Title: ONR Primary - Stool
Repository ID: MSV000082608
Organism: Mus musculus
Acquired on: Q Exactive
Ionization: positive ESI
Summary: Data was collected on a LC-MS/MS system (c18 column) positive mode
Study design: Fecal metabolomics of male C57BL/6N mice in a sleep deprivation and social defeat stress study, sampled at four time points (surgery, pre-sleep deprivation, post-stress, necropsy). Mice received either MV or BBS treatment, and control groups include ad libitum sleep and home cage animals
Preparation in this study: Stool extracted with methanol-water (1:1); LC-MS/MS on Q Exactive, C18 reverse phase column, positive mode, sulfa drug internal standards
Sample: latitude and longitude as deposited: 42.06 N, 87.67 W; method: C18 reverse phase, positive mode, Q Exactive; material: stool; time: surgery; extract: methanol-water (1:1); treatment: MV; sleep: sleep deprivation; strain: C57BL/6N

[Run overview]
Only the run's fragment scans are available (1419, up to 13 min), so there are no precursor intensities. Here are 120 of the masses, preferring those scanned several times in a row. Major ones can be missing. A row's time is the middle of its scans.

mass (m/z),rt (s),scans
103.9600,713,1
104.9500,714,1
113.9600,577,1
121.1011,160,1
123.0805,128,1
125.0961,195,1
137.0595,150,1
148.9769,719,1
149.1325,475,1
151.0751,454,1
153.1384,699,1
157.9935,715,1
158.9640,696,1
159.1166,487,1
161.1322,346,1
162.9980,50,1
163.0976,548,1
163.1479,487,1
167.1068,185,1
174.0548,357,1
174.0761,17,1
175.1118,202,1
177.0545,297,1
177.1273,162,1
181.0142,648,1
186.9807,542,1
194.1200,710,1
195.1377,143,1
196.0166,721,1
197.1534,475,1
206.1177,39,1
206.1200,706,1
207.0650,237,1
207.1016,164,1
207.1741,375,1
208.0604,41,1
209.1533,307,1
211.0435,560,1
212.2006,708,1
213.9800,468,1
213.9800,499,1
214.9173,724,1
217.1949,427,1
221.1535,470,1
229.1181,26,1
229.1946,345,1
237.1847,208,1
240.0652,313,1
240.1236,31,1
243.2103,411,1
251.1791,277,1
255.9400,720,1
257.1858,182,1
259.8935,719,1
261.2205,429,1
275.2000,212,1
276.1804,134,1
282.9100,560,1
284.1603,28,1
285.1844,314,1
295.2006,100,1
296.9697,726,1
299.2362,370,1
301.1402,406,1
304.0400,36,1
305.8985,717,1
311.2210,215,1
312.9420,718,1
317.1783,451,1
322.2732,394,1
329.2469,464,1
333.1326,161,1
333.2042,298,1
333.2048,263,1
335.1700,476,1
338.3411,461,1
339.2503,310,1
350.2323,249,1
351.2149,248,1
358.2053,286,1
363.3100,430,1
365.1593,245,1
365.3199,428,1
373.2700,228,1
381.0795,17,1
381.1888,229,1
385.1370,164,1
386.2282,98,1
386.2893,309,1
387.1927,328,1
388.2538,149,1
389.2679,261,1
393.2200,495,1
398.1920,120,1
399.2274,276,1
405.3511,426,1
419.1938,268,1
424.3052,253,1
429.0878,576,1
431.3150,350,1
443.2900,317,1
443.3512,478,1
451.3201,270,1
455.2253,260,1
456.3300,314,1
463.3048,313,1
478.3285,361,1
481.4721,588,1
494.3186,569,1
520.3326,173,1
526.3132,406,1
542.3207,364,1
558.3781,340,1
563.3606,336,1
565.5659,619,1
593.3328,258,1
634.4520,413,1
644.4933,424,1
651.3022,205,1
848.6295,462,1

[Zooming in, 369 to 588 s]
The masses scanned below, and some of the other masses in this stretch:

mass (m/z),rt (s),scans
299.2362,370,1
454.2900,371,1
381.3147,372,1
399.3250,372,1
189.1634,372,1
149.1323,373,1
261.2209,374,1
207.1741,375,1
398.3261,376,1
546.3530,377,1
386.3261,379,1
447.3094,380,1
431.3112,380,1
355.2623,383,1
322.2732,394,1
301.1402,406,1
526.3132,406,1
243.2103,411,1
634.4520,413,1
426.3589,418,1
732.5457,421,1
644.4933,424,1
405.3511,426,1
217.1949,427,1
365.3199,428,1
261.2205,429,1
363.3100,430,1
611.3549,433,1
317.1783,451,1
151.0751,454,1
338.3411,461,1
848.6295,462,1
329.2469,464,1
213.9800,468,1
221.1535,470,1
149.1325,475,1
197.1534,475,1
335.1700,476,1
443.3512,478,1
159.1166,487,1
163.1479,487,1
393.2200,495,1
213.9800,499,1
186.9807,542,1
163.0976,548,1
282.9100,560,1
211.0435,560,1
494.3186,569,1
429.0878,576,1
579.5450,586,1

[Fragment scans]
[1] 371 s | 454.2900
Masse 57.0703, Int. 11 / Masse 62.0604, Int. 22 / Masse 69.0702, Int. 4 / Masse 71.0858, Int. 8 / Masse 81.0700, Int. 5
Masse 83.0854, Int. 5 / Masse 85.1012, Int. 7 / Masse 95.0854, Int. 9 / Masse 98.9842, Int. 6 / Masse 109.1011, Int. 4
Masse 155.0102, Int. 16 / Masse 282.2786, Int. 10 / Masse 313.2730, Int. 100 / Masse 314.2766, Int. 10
Lipid: LPE 16:0 (C21H44NO7P, [M+H]+). The spectrum gives chain length, not branching or attachment site.
Fragment ions:
313.2730 = C19H37O3+
282.2786 = C18H36NO+
155.0102 = C3H8O5P+
109.1011 = C8H13+
98.9842 = H4O4P+
95.0854 = C7H11+
85.1012 = C6H13+
83.0854 = C6H11+
81.0700 = C6H9+
71.0858 = C5H11+
62.0604 = C2H8NO+
57.0703 = C4H9+

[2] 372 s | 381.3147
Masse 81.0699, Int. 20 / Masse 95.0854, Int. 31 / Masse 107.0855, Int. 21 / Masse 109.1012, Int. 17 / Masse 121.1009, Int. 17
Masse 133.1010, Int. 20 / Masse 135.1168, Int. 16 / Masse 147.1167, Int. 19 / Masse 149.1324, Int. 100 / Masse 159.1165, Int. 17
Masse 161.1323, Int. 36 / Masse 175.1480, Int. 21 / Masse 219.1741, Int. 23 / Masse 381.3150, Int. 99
Ion formula C27H41O+; adduct and structure open. Estimated probability 0.99.
Fragment ions:
381.3150 = C27H41O+ (precursor)
219.1741 = C15H23O+
175.1480 = C13H19+
161.1323 = C12H17+
159.1165 = C12H15+
149.1324 = C11H17+
147.1167 = C11H15+
135.1168 = C10H15+
133.1010 = C10H13+
121.1009 = C9H13+
109.1012 = C8H13+
107.0855 = C8H11+
95.0854 = C7H11+
81.0699 = C6H9+

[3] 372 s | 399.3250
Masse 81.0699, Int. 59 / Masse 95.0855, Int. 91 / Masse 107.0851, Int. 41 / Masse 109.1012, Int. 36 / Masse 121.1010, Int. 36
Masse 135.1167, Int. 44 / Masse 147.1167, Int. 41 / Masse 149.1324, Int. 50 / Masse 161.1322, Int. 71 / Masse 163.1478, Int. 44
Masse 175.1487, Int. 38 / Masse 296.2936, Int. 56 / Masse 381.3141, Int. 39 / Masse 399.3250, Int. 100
Ion formula C27H43O2+; adduct and structure open. Estimated probability 1.00.
Fragment ions:
399.3250 = C27H43O2+ (precursor)
381.3141 = C27H41O+ loss of H2O
175.1487 = C13H19+
163.1478 = C12H19+
161.1322 = C12H17+
149.1324 = C11H17+
147.1167 = C11H15+
135.1167 = C10H15+
121.1010 = C9H13+
109.1012 = C8H13+
107.0851 = C8H11+
95.0855 = C7H11+
81.0699 = C6H9+

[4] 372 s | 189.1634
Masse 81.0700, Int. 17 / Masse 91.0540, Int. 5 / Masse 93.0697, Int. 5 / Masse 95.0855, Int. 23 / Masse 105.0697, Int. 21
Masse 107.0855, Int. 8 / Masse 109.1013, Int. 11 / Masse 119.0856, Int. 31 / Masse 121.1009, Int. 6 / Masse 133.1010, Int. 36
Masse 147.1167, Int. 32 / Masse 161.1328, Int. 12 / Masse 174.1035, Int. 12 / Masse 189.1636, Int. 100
Ion formula C14H21+; adduct and structure open. Estimated probability 1.00.
Fragment ions:
189.1636 = C14H21+ (precursor)
161.1328 = C12H17+ loss of C2H4
147.1167 = C11H15+ loss of C3H6
133.1010 = C10H13+ loss of C4H8
121.1009 = C9H13+ loss of C5H8
119.0856 = C9H11+ loss of C5H10
109.1013 = C8H13+ loss of C6H8
107.0855 = C8H11+ loss of C6H10
105.0697 = C8H9+ loss of C6H12
95.0855 = C7H11+ loss of C7H10
93.0697 = C7H9+ loss of C7H12
91.0540 = C7H7+ loss of C7H14
81.0700 = C6H9+

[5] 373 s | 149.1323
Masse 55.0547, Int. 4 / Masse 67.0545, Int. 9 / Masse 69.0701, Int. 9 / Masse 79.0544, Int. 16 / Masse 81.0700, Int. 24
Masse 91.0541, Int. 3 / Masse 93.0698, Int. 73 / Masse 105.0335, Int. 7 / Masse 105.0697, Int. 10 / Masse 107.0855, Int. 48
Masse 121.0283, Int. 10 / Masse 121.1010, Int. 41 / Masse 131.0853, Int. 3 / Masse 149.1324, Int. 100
Ion formula C11H17+; adduct and structure open. Estimated probability 1.00.
Fragment ions:
149.1324 = C11H17+ (precursor)
121.1010 = C9H13+ loss of C2H4
107.0855 = C8H11+ loss of C3H6
105.0697 = C8H9+ loss of C3H8
93.0698 = C7H9+ loss of C4H8
91.0541 = C7H7+ loss of C4H10
81.0700 = C6H9+ loss of C5H8
79.0544 = C6H7+ loss of C5H10
69.0701 = C5H9+ loss of C6H8
67.0545 = C5H7+ loss of C6H10
55.0547 = C4H7+ loss of C7H10

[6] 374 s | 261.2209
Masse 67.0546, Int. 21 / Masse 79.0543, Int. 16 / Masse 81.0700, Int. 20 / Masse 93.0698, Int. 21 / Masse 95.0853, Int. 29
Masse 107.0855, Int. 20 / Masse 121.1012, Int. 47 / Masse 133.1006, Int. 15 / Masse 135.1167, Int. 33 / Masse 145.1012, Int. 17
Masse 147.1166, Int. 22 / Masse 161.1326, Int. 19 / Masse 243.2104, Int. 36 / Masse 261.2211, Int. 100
Ion formula C18H29O+; adduct and structure open. Estimated probability 1.00. Class: Fatty Acyls.
Fragment ions:
261.2211 = C18H29O+ (precursor)
243.2104 = C18H27+ loss of H2O
161.1326 = C12H17+
147.1166 = C11H15+
145.1012 = C11H13+
135.1167 = C10H15+
133.1006 = C10H13+
121.1012 = C9H13+
107.0855 = C8H11+
95.0853 = C7H11+
93.0698 = C7H9+
81.0700 = C6H9+
79.0543 = C6H7+
67.0546 = C5H7+

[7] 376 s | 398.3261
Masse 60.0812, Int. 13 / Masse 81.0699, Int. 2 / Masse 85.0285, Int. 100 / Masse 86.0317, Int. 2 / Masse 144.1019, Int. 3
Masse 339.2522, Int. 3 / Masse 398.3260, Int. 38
Ion formula C23H44NO4+; adduct and structure open. Estimated probability 1.00.
Fragment ions:
398.3260 = C23H44NO4+ (precursor)
85.0285 = C4H5O2+
60.0812 = C3H10N+

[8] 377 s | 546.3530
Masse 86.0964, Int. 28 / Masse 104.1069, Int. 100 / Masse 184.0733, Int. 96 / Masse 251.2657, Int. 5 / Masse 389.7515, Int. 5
Level 3: LPC 20:3 | C28H52NO7P | [M+H]+.
Fragment ions:
184.0733 = C5H15NO4P+
104.1069 = C5H14NO+
86.0964 = C5H12N+

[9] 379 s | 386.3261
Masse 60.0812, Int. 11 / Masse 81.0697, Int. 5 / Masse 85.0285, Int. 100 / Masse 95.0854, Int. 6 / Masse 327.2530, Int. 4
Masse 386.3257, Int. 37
Lipid: CAR 15:0 (C22H43NO4, [M+H]+).
Fragment ions:
386.3257 = C22H44NO4+ (precursor)
327.2530 = C19H35O4+ loss of C3H9N
95.0854 = C7H11+
85.0285 = C4H5O2+
81.0697 = C6H9+
60.0812 = C3H10N+

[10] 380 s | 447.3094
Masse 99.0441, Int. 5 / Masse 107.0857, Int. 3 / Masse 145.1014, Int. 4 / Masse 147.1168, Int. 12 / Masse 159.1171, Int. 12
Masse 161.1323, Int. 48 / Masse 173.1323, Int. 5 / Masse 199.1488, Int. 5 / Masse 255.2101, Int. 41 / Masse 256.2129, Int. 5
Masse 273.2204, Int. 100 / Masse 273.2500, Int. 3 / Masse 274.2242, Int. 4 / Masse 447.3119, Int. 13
Ion formula C27H43O5+; adduct and structure open. Estimated probability 1.00.
Fragment ions:
447.3119 = C27H43O5+ (precursor)
273.2204 = C19H29O+
255.2101 = C19H27+
199.1488 = C15H19+
173.1323 = C13H17+
161.1323 = C12H17+
159.1171 = C12H15+
147.1168 = C11H15+
99.0441 = C5H7O2+

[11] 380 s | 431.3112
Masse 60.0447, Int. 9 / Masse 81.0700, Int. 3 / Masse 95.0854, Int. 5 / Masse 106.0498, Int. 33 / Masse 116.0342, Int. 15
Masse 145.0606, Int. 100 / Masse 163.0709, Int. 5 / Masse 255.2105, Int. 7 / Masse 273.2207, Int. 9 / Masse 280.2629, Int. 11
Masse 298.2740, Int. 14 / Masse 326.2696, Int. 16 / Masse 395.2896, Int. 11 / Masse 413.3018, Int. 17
Ion C22H43N2O6+, likely [M+H]+ of C22H42N2O6; structure open. Estimated probability 0.98.
Fragment ions:
413.3018 = C22H41N2O5+ loss of H2O
395.2896 = C22H39N2O4+ loss of 2 H2O
326.2696 = C19H36NO3+
298.2740 = C18H36NO2+
280.2629 = C18H34NO+
273.2207 = C19H29O+
255.2105 = C19H27+
163.0709 = C5H11N2O4+
145.0606 = C5H9N2O3+
116.0342 = C4H6NO3+
106.0498 = C3H8NO3+
95.0854 = C7H11+
60.0447 = C2H6NO+

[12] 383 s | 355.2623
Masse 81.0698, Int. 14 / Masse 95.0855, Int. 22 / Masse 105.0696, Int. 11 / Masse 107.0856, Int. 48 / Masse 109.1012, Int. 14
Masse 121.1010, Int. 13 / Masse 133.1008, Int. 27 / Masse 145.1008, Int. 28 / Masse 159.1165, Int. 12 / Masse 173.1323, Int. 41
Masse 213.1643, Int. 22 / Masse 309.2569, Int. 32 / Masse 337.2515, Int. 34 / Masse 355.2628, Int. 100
Ion formula C24H35O2+; adduct and structure open. Estimated probability 0.99.
Structure candidates for C24H36O3 [M+H-H2O]+, most likely first:
CC(C=CC(=O)O)C1CCC2C3CCC4CCCCC4(C)C3CC(=O)C12C (0.06)
CC=C1C(=O)C2C(CCC3(C)C(C(C)C(=O)O)CCC23)C2(C)CCCCC12 (0.04)
not listed (0.90)
Fragment ions:
355.2628 = C24H35O2+ (precursor)
337.2515 = C24H33O+ loss of H2O
309.2569 = C23H33+ loss of CH2O2
213.1643 = C16H21+
173.1323 = C13H17+
159.1165 = C12H15+
145.1008 = C11H13+
133.1008 = C10H13+
121.1010 = C9H13+
109.1012 = C8H13+
107.0856 = C8H11+
105.0696 = C8H9+
95.0855 = C7H11+
81.0698 = C6H9+

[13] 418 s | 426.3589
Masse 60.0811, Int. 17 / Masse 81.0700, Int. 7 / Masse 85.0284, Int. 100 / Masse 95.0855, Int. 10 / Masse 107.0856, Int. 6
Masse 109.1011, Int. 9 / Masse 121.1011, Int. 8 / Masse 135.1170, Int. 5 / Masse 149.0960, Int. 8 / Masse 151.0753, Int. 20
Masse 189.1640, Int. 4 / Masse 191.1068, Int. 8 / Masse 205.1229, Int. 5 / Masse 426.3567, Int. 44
Tentative: CAR 18:1 (C25H47NO4, [M+H]+).
Fragment ions:
426.3567 = C25H48NO4+ (precursor)
135.1170 = C10H15+
121.1011 = C9H13+
109.1011 = C8H13+
95.0855 = C7H11+
85.0284 = C4H5O2+
81.0700 = C6H9+
60.0811 = C3H10N+

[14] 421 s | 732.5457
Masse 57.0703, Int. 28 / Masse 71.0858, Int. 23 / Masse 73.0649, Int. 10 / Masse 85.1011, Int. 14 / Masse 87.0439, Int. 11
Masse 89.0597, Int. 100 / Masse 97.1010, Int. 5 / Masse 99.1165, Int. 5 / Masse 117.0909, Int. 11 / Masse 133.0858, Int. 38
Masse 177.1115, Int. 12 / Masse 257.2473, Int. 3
Ion C36H78NO13+, likely [M+NH4]+ of C36H74O13; structure open. Estimated probability 0.91.
Structure candidates for C36H74O13 [M+NH4]+, most likely first:
CCCCCCCCCCCCOCCOCCOCCOCCOCCOCCOCCOCCOCCOCCOCCOCCO (0.46)
not listed (0.54)
Fragment ions:
177.1115 = C8H17O4+
133.0858 = C6H13O3+
117.0909 = C6H13O2+
99.1165 = C7H15+
97.1010 = C7H13+
89.0597 = C4H9O2+
87.0439 = C4H7O2+
85.1011 = C6H13+
73.0649 = C4H9O+
71.0858 = C5H11+
57.0703 = C4H9+

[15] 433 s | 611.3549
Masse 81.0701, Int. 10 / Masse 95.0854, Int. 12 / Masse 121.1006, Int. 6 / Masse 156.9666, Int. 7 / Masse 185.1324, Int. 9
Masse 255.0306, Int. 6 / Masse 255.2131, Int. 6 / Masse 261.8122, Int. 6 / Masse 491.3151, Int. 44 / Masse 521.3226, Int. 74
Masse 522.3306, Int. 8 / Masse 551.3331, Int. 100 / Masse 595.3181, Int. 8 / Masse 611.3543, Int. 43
Ion C34H52NaO8+, likely [M+Na]+ of C34H52O8; structure open. Estimated probability 0.99.
Fragment ions:
611.3543 = C34H52NaO8+ (precursor)
551.3331 = C32H48NaO6+ loss of C2H4O2
521.3226 = C31H46NaO5+ loss of C3H6O3
185.1324 = C14H17+
121.1006 = C9H13+
95.0854 = C7H11+
81.0701 = C6H9+

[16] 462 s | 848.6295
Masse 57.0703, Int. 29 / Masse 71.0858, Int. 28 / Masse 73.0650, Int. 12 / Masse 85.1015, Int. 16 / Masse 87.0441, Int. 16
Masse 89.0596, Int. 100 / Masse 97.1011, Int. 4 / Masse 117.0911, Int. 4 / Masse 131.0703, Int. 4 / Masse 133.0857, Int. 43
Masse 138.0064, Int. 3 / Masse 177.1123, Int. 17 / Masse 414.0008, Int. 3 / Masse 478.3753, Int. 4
Ion C42H90NO15+, likely [M+NH4]+ of C42H86O15; structure open. Estimated probability 0.95.
Fragment ions:
177.1123 = C8H17O4+
133.0857 = C6H13O3+
117.0911 = C6H13O2+
97.1011 = C7H13+
89.0596 = C4H9O2+
87.0441 = C4H7O2+
85.1015 = C6H13+
73.0650 = C4H9O+
71.0858 = C5H11+
57.0703 = C4H9+

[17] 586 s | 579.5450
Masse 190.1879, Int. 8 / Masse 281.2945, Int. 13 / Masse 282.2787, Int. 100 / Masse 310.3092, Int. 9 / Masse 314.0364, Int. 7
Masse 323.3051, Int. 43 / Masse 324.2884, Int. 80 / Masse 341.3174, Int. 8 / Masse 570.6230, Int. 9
Ion C36H71N2O3+, likely [M+H]+ of C36H70N2O3; structure open. Estimated probability 0.95.
Structure candidates for C36H70N2O3 [M+H]+, most likely first:
CCCCCCCCCCCCCCCC(=O)NCCN(C(C)=O)C(=O)CCCCCCCCCCCCCCC (in silico) (0.22)
not listed (0.78)
Fragment ions:
341.3174 = C20H41N2O2+
324.2884 = C20H38NO2+
323.3051 = C20H39N2O+
310.3092 = C20H40NO+
282.2787 = C18H36NO+
281.2945 = C18H37N2+

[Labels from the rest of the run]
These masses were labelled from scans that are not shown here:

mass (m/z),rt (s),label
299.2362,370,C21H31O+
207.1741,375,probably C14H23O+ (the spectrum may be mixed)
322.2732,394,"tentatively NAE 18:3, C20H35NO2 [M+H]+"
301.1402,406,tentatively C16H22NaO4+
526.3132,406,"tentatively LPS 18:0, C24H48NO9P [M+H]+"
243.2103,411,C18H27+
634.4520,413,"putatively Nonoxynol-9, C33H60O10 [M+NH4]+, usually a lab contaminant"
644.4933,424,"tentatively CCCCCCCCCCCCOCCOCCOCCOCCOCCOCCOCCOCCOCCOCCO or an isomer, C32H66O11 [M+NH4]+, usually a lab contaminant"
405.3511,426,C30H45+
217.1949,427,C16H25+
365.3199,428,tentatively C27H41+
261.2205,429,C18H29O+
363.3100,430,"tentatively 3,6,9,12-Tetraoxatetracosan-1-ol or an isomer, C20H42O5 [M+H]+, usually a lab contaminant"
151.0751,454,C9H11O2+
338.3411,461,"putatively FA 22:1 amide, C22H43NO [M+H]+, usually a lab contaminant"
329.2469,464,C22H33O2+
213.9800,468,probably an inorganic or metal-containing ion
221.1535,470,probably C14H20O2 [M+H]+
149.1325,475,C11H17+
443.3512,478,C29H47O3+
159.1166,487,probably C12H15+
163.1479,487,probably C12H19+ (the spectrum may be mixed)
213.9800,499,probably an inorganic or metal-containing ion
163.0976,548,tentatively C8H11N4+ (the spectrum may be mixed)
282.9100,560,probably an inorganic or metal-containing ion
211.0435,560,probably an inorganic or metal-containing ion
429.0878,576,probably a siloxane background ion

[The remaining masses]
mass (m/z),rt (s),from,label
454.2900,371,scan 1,"LPE 16:0, C21H44NO7P [M+H]+"
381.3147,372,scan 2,C27H41O+
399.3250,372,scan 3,C27H43O2+
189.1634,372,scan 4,C14H21+
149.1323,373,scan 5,C11H17+
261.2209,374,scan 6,C18H29O+
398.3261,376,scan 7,C23H44NO4+
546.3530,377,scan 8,"LPC 20:3, C28H52NO7P [M+H]+"
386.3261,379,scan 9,"CAR 15:0, C22H43NO4 [M+H]+"
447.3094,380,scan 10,C27H43O5+
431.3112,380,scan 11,probably C22H42N2O6 [M+H]+
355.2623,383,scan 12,C24H35O2+
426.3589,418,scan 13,"tentatively CAR 18:1 or an isomer, C25H47NO4 [M+H]+"
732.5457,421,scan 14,probably C36H74O13 [M+NH4]+
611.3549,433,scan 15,probably C34H52O8 [M+Na]+
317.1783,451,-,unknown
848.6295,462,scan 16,probably C42H86O15 [M+NH4]+
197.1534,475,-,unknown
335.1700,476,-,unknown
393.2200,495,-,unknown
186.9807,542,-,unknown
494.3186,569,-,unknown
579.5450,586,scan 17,probably C36H70N2O3 [M+H]+